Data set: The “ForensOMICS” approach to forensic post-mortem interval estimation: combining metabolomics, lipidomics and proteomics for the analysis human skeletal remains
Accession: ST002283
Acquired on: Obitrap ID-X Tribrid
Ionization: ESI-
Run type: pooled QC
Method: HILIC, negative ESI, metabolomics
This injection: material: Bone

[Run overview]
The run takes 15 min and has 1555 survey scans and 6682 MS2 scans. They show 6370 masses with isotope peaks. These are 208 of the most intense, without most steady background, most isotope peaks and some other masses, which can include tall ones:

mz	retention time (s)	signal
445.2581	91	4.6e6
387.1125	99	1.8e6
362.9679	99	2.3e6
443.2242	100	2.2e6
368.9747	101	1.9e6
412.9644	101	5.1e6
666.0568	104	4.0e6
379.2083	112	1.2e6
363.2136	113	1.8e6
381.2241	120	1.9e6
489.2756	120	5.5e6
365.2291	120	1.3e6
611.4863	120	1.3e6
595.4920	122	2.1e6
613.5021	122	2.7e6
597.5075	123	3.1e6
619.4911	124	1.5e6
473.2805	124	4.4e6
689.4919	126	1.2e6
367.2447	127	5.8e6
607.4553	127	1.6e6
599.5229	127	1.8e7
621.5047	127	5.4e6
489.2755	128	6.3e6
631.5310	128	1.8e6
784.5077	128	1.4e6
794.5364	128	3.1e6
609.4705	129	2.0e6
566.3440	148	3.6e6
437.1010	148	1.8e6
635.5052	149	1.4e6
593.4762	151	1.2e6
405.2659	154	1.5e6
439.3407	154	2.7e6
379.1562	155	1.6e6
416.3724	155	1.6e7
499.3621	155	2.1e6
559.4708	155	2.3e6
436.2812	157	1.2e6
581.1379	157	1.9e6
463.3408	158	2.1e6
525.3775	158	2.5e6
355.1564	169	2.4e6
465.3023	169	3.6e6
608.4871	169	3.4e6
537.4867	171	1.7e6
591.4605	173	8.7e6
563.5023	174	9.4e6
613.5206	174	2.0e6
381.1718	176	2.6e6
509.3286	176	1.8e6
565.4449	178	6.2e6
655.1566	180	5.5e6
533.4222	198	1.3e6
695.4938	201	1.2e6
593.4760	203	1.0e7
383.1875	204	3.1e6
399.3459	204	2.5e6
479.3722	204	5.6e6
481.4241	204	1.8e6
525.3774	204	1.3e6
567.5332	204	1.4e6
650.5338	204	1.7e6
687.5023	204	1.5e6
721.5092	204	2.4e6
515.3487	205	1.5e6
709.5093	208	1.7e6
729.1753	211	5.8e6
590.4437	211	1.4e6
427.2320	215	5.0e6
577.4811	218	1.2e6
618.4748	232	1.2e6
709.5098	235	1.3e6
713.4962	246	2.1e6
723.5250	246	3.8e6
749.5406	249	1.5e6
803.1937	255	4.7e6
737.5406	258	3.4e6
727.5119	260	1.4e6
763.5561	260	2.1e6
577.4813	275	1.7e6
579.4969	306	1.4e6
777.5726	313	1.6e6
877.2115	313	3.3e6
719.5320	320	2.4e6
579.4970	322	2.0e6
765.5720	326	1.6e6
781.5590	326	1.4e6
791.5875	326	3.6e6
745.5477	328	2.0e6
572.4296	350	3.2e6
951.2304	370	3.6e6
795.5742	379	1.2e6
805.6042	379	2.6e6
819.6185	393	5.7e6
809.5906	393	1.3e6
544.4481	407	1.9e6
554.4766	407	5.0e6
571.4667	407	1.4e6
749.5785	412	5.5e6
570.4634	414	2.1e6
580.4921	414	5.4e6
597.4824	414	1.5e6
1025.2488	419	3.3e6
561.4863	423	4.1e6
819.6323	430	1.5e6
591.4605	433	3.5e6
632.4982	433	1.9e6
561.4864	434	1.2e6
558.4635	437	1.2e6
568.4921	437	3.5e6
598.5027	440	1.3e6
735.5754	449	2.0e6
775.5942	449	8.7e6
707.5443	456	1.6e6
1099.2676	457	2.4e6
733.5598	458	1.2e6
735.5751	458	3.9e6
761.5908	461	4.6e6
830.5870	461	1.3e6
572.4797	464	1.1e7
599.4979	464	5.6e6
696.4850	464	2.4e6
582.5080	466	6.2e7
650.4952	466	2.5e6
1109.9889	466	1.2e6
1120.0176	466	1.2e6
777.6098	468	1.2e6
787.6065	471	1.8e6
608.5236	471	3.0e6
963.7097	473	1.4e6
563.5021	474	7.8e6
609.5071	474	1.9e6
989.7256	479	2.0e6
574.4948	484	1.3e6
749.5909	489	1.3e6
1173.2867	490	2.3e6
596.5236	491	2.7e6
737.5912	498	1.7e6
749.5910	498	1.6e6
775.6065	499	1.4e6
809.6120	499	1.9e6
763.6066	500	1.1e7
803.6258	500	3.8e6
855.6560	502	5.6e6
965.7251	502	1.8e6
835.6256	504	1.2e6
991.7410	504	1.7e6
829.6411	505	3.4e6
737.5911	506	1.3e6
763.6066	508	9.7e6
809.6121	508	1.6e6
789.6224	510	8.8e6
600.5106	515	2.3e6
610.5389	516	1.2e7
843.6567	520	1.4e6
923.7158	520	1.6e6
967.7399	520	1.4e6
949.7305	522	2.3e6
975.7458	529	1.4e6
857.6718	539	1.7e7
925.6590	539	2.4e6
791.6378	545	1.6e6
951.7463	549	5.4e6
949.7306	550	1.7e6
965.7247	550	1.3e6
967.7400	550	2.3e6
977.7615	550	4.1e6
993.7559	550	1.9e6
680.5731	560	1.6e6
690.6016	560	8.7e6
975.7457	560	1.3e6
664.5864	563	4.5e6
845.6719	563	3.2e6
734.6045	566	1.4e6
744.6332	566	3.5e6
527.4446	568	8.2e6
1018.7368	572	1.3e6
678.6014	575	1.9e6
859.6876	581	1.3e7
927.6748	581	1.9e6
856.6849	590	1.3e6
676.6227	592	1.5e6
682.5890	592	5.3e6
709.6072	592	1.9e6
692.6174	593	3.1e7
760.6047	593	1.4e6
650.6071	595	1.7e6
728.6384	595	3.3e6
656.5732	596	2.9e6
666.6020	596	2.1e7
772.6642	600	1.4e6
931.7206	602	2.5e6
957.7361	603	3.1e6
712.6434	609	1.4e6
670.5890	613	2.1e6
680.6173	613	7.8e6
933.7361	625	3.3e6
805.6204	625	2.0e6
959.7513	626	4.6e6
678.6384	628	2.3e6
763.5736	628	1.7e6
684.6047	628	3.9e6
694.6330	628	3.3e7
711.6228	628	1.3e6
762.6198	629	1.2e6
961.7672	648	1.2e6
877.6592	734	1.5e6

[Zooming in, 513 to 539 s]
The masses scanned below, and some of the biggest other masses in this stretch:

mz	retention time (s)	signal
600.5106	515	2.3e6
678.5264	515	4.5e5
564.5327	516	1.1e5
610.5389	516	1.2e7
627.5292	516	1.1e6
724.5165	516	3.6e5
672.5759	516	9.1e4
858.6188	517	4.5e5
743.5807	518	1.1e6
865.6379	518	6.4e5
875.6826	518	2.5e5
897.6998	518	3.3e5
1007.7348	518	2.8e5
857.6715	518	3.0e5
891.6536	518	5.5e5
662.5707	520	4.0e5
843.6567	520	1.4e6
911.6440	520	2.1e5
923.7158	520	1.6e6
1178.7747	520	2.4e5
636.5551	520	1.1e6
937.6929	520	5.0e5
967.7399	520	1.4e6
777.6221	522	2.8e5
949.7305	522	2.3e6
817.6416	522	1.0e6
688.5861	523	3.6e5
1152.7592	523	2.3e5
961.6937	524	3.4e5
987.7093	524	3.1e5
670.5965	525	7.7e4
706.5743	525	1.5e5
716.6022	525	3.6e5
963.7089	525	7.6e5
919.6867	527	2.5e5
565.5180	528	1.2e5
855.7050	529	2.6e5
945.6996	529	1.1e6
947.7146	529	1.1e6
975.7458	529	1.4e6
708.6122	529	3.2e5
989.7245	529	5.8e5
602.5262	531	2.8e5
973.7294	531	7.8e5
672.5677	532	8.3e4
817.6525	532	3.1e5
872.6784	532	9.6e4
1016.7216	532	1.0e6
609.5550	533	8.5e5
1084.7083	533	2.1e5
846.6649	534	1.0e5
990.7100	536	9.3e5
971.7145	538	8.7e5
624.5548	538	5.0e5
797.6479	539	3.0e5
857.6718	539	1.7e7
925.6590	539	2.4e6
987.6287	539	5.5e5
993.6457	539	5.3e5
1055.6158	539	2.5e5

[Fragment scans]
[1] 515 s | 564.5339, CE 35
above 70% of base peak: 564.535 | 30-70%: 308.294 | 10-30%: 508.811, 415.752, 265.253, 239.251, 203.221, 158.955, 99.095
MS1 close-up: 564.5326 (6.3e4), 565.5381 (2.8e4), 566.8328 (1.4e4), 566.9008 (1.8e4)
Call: Likely the lipid Cer 36:1;O2 (C36H71NO3, [M-H]-).

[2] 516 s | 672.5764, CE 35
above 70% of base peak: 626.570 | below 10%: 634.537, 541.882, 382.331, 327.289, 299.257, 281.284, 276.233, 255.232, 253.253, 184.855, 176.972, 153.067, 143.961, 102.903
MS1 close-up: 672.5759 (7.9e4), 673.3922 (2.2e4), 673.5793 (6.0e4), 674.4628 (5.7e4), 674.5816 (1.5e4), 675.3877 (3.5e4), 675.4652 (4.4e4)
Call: The ion is C39H78NO7-. Estimated probability 1.00. Class: Sphingolipids.
Peak assignments:
253.253 C17H33O-
255.232 C16H31O2-
276.233 C18H30NO-
281.284 C19H37O-
299.257 C18H35O3-
327.289 C20H39O3-
382.331 C23H44NO3-
626.570 C38H76NO5- loss of CH2O2

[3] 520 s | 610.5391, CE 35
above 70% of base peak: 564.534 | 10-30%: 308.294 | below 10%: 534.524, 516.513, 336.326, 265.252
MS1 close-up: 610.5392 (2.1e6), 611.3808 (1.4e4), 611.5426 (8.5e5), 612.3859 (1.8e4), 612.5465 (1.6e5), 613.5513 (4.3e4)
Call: Appears at about the same time as scan 1, and the two masses fit one molecule, C36H71NO3, as [M-H]- there and [M+HCOO]- here. That would make the ion C37H72NO5-.
Peak assignments:
265.252 C18H33O-
308.294 C20H38NO-
336.326 C22H42NO-
516.513 C35H66NO- loss of C2H6O4
534.524 C35H68NO2- loss of C2H4O3
564.534 C36H70NO3- loss of CH2O2

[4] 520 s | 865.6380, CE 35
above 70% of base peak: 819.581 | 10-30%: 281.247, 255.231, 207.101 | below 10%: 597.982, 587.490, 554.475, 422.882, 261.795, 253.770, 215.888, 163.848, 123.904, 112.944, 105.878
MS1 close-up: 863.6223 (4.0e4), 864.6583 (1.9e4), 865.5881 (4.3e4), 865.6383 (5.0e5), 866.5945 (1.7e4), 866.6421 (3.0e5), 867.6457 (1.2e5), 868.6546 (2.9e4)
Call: The ion is C47H91N2NaO8P-. This ion alone may not settle the call. Estimated probability 0.96.
Peak assignments:
255.231 C16H31O2-
819.581 C46H85NaO8P- loss of CH6N2

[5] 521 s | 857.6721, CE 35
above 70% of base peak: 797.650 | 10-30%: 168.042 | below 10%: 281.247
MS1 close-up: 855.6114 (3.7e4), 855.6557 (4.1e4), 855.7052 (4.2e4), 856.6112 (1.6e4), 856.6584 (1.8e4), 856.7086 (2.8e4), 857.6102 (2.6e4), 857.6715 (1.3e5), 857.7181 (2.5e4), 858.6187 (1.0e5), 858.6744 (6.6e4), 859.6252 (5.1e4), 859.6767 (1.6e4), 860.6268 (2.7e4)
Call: Fragments are those of a sphingomyelin. Mass fits SM 42:2;O2, C47H93N2O6P, as [M+HCOO]-.
Peak assignments:
168.042 C4H11NO4P-
281.247 C18H33O2-
797.650 C46H90N2O6P- loss of C2H4O2

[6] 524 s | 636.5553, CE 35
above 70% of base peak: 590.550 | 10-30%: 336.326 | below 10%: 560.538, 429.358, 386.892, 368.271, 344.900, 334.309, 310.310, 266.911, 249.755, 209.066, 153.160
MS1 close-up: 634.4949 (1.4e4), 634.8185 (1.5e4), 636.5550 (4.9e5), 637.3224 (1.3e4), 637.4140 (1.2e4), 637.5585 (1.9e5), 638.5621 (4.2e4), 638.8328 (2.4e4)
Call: The ion is C39H74NO5-. Estimated probability 1.00. Class: Fatty Acyls.
Peak assignments:
310.310 C20H40NO-
334.309 C22H40NO-
336.326 C22H42NO-
429.358 C25H49O5-
560.538 C37H70NO2- loss of C2H4O3
590.550 C38H72NO3- loss of CH2O2

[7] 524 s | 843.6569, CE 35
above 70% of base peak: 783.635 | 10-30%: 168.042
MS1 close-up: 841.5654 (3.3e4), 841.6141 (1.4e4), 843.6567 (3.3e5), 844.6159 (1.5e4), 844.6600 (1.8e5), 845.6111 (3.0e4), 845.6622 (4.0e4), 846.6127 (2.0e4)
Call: Level 3: SM 41:2;O2 | C46H91N2O6P | [M+HCOO]-.
Peak assignments:
168.042 C4H11NO4P-
783.635 C45H88N2O6P- loss of C2H4O2

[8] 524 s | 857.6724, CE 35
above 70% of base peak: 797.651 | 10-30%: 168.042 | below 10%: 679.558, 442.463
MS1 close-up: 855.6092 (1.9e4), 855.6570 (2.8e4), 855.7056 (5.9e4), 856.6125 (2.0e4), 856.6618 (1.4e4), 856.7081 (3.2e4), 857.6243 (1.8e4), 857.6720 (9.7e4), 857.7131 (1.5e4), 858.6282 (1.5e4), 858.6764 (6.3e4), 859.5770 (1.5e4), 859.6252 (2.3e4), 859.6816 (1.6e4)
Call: Lipid: SM 42:2;O2 (C47H93N2O6P, [M+HCOO]-). Only the total of carbons and double bonds is known.
Peak assignments:
168.042 C4H11NO4P-
442.463 C28H60NO2-
797.651 C46H90N2O6P- loss of C2H4O2

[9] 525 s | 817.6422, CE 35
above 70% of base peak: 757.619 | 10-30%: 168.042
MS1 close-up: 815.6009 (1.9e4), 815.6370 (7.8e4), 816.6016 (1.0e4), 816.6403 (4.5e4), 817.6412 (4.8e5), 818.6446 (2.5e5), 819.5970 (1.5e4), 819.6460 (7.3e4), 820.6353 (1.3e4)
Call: [M+HCOO]- of SM 39:1;O2, C44H89N2O6P. Estimated probability 0.99.
Peak assignments:
168.042 C4H11NO4P-
757.619 C43H86N2O6P- loss of C2H4O2

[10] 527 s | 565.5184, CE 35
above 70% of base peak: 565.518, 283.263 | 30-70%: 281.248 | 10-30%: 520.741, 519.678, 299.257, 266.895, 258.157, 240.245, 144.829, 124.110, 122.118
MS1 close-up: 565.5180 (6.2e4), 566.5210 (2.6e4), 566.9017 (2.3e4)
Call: Tentative composition C36H69O4-. A better scan would help confirm this. Estimated probability 0.87.
Peak assignments:
281.248 C18H33O2-
283.263 C18H35O2-
299.257 C18H35O3-
565.518 precursor

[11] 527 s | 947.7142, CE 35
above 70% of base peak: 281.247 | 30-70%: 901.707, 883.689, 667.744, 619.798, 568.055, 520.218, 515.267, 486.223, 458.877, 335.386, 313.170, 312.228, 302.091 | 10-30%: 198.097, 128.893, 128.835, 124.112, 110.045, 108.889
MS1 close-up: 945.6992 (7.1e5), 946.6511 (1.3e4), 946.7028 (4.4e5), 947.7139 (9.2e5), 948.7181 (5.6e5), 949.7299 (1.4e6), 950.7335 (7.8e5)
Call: Tentative composition C56H97O11-. What was isolated is the M+2 isotope of that ion.

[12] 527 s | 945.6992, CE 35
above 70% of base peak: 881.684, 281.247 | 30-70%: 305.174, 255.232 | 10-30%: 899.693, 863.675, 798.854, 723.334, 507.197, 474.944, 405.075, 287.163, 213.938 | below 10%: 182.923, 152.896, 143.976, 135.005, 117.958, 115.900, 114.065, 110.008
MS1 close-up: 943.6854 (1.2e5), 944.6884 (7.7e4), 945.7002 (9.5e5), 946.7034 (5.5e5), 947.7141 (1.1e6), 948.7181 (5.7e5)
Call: Tentative composition C56H97O11-. Estimated probability 0.88.
Peak assignments:
255.232 C16H31O2-
281.247 C18H33O2-
287.163 C18H23O3-
305.174 C18H25O4-
863.675 C55H91O7-
881.684 C55H93O8- loss of CH2O2 + H2O
899.693 C55H95O9- loss of CH2O2

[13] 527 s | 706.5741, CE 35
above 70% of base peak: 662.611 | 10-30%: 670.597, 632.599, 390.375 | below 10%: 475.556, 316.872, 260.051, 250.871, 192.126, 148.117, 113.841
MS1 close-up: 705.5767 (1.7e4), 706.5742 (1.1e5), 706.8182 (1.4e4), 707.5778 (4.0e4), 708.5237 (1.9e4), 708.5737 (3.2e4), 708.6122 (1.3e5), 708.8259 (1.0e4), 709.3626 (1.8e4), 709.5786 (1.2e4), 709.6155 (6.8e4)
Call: Tentative composition C40H81ClNO6-. This ion alone may not settle the call. Some main peaks are unassigned, so the spectrum may be mixed.

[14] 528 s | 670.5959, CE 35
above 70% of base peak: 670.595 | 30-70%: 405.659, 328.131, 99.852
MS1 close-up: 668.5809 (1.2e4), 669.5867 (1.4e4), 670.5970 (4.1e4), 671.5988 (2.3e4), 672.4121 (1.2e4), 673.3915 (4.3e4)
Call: Comes out with scan 13, and together they fit one molecule, C40H81NO6, as [M+Cl]- there and [M-H]- here. The ion is then C40H80NO6-.

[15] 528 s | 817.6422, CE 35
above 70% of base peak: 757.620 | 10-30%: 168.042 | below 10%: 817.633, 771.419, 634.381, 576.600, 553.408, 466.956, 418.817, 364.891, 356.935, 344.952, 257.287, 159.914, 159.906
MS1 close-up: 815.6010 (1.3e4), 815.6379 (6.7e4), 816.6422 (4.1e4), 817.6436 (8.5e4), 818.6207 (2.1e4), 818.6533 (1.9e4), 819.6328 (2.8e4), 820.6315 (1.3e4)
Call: [M+HCOO]- of SM 39:1;O2, C44H89N2O6P (rule-based lipid annotation). Sum composition; the individual chains are not resolved.
Peak assignments:
168.042 C4H11NO4P-
757.620 C43H86N2O6P- loss of C2H4O2
817.633 precursor

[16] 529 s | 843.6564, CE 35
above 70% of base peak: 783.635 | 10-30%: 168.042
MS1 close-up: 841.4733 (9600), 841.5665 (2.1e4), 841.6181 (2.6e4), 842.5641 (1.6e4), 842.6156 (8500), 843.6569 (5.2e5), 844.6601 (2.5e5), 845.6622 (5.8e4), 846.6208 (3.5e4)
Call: [M+HCOO]- of SM 41:2;O2, C46H91N2O6P. Estimated probability 0.99.
Peak assignments:
168.042 C4H11NO4P-
783.635 C45H88N2O6P- loss of C2H4O2

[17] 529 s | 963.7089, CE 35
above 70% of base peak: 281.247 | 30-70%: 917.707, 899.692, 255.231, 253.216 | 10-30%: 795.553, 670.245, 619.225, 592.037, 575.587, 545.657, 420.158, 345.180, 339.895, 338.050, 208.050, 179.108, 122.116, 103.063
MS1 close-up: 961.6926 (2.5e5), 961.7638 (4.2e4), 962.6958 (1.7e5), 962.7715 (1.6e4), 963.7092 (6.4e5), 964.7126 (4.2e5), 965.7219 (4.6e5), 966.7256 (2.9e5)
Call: Neutral losses: CH2O2 to 917.707, CH2O2 + H2O to 899.692.

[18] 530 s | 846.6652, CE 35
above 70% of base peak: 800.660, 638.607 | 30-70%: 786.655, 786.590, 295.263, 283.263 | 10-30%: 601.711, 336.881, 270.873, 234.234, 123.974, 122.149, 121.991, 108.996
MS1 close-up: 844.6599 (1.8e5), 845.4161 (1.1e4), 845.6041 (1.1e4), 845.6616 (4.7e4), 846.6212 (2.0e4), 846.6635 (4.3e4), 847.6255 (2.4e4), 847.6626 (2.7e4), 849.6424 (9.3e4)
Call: The ion is C47H92NO11-. Estimated probability 0.98.
Peak assignments:
283.263 C18H35O2-
295.263 C19H35O2-
638.607 C40H80NO4-
800.660 C46H90NO9- loss of CH2O2

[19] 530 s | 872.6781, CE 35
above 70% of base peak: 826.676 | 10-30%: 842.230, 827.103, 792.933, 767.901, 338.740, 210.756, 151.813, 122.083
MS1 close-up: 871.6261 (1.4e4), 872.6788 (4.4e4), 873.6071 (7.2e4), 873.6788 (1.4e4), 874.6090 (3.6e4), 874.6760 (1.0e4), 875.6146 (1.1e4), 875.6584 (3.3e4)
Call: Tentative composition C49H94NO11-. Estimated probability 0.57.
Peak assignments:
122.083 C4H12NO3-
826.676 C48H92NO9- loss of CH2O2

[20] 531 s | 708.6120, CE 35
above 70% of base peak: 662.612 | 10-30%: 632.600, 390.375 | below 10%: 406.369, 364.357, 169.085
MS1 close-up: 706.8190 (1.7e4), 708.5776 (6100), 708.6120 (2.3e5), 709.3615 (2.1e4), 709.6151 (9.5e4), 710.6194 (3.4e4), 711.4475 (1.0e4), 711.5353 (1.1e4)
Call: Likely the lipid Cer 42:2;O3 (C42H81NO4, [M+HCOO]-). Estimated probability 0.70.
Peak assignments:
169.085 C9H13O3-
364.357 C24H46NO-
390.375 C26H48NO-
406.369 C26H48NO2-
632.600 C41H78NO3- loss of C2H4O3
662.612 C42H80NO4- loss of CH2O2

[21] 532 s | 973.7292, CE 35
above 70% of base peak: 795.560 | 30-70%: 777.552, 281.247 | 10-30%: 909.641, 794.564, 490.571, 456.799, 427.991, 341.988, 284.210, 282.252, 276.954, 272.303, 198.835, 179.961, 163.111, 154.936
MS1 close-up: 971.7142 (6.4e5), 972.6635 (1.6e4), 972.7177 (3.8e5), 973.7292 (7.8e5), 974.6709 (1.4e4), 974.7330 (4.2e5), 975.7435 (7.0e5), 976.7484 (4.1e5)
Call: The ion is C58H101O11-. A better scan would help confirm this. Some main peaks are unassigned, so the spectrum may be mixed.

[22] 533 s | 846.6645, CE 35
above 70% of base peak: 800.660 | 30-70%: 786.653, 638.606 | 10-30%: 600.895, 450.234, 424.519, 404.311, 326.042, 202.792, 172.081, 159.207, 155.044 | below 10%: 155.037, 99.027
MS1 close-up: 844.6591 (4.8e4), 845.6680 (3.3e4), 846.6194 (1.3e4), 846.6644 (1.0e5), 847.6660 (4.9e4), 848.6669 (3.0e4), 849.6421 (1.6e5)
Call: The ion is C47H92NO11-. A better scan would help confirm this. Estimated probability 0.96.
Peak assignments:
450.234 C20H36NO10-
638.606 C40H80NO4-
800.660 C46H90NO9- loss of CH2O2

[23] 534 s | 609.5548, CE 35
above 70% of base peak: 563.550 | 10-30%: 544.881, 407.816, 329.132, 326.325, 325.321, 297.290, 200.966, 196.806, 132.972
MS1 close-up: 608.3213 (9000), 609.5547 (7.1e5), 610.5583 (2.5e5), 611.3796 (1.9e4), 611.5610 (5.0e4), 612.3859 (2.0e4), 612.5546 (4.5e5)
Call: The ion is C37H73N2O4-. Estimated probability 1.00. Class: Fatty Acyls.
Peak assignments:
297.290 C18H37N2O-
325.321 C20H41N2O-
563.550 C36H71N2O2- loss of CH2O2

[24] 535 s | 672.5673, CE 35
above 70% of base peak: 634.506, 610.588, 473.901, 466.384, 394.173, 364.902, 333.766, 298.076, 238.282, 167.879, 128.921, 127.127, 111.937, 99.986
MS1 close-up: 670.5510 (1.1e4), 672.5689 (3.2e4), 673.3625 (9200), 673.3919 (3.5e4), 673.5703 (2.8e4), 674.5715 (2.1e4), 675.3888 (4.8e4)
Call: Reads as inorganic or metal-containing ion. Estimated probability 0.65.

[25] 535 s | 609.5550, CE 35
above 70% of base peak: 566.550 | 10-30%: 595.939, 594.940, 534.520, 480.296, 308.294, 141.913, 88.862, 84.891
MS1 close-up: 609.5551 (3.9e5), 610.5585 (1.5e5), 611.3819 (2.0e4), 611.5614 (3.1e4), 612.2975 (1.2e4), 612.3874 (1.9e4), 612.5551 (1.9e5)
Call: Tentative composition C37H73N2O4-. A better scan would help confirm this. Estimated probability 0.84.
Peak assignments:
308.294 C20H38NO-
534.520 C35H68NO2- loss of C2H5NO2
566.550 C36H72NO3- loss of HNCO

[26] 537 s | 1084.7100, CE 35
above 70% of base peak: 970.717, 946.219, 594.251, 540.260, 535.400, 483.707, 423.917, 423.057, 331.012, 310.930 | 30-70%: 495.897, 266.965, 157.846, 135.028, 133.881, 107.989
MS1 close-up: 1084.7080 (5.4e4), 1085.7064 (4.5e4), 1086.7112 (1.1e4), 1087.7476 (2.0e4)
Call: Tentative composition C56H103NNaO17-. This ion alone may not settle the call. Some main peaks are unassigned, so the spectrum may be mixed.

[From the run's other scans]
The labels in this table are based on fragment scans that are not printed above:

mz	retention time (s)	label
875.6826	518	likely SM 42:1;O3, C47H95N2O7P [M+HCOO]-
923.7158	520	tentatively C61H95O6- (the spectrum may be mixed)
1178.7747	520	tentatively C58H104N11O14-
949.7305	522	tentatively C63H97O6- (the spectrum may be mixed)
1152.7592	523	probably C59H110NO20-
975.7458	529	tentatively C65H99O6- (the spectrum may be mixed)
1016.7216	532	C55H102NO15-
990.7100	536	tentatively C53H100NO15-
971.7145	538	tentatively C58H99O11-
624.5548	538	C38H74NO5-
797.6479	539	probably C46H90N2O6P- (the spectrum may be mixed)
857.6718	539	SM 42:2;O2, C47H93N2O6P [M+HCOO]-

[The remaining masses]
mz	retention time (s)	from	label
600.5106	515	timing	probably [M+Cl]- of the molecule that gives 564.5327 (likely Cer 36:1;O2)
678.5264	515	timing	probably [M+CF3COO]- of the molecule that gives 564.5327 (likely Cer 36:1;O2)
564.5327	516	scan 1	likely Cer 36:1;O2, C36H71NO3 [M-H]-
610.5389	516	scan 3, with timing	probably [M+HCOO]- of the molecule that gives 564.5327 (likely Cer 36:1;O2)
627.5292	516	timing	probably [M+NO3]- of the molecule that gives 564.5327 (likely Cer 36:1;O2)
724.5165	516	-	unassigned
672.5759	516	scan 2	C39H78NO7-
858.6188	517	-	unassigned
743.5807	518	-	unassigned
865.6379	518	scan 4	probably C47H91N2NaO8P-
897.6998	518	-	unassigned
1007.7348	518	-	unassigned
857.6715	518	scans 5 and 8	SM 42:2;O2, C47H93N2O6P [M+HCOO]-
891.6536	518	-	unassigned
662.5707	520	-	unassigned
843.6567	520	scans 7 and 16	SM 41:2;O2, C46H91N2O6P [M+HCOO]-
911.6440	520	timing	probably [M+HCOO+HCOONa]- of the molecule that gives 843.6567 (SM 41:2;O2)
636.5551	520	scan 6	C39H74NO5-
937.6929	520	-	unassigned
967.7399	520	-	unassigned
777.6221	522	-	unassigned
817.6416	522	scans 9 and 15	SM 39:1;O2, C44H89N2O6P [M+HCOO]-
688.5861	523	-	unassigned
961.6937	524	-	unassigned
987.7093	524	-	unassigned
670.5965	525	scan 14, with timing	probably [M-H]- of the molecule that gives 706.5743 (tentatively C40H81NO6)
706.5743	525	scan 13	tentatively C40H81ClNO6- (the spectrum may be mixed), which with 670.5965 and 716.6022 fits [M+Cl]- of C40H81NO6
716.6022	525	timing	probably [M+HCOO]- of the molecule that gives 706.5743 (tentatively C40H81NO6)
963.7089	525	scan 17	unassigned
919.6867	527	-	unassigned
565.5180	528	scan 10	tentatively C36H69O4-
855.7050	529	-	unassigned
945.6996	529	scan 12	tentatively C56H97O11-
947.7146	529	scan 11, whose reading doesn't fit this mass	unassigned
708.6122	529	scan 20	likely Cer 42:2;O3, C42H81NO4 [M+HCOO]-
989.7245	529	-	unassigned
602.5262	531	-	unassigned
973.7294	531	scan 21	probably C58H101O11- (the spectrum may be mixed)
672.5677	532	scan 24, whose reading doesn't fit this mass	unassigned
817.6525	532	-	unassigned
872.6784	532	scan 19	tentatively C49H94NO11-
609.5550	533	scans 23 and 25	C37H73N2O4-
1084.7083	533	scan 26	tentatively C56H103NNaO17- (the spectrum may be mixed)
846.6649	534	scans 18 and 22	C47H92NO11-
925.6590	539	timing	probably [M+HCOO+HCOONa]- of the molecule that gives 857.6718 (SM 42:2;O2)
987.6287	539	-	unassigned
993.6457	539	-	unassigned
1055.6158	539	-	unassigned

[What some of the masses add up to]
- At 516 s, 5 masses probably come from one molecule, likely Cer 36:1;O2 (C36H71NO3): 564.5327 [M-H]-, 610.5389 [M+HCOO]-, 600.5106 [M+Cl]-, 627.5292 [M+NO3]- and 678.5264 [M+CF3COO]-.
- At 520 s, 2 masses probably come from one molecule, SM 41:2;O2 (C46H91N2O6P): 843.6567 [M+HCOO]- and 911.6440 [M+HCOO+HCOONa]-.
- At 525 s, 3 masses probably come from one molecule, C40H81NO6: 706.5743 [M+Cl]-, 670.5965 [M-H]- and 716.6022 [M+HCOO]-.
- At 539 s, 2 masses probably come from one molecule, SM 42:2;O2 (C47H93N2O6P): 857.6718 [M+HCOO]- and 925.6590 [M+HCOO+HCOONa]-.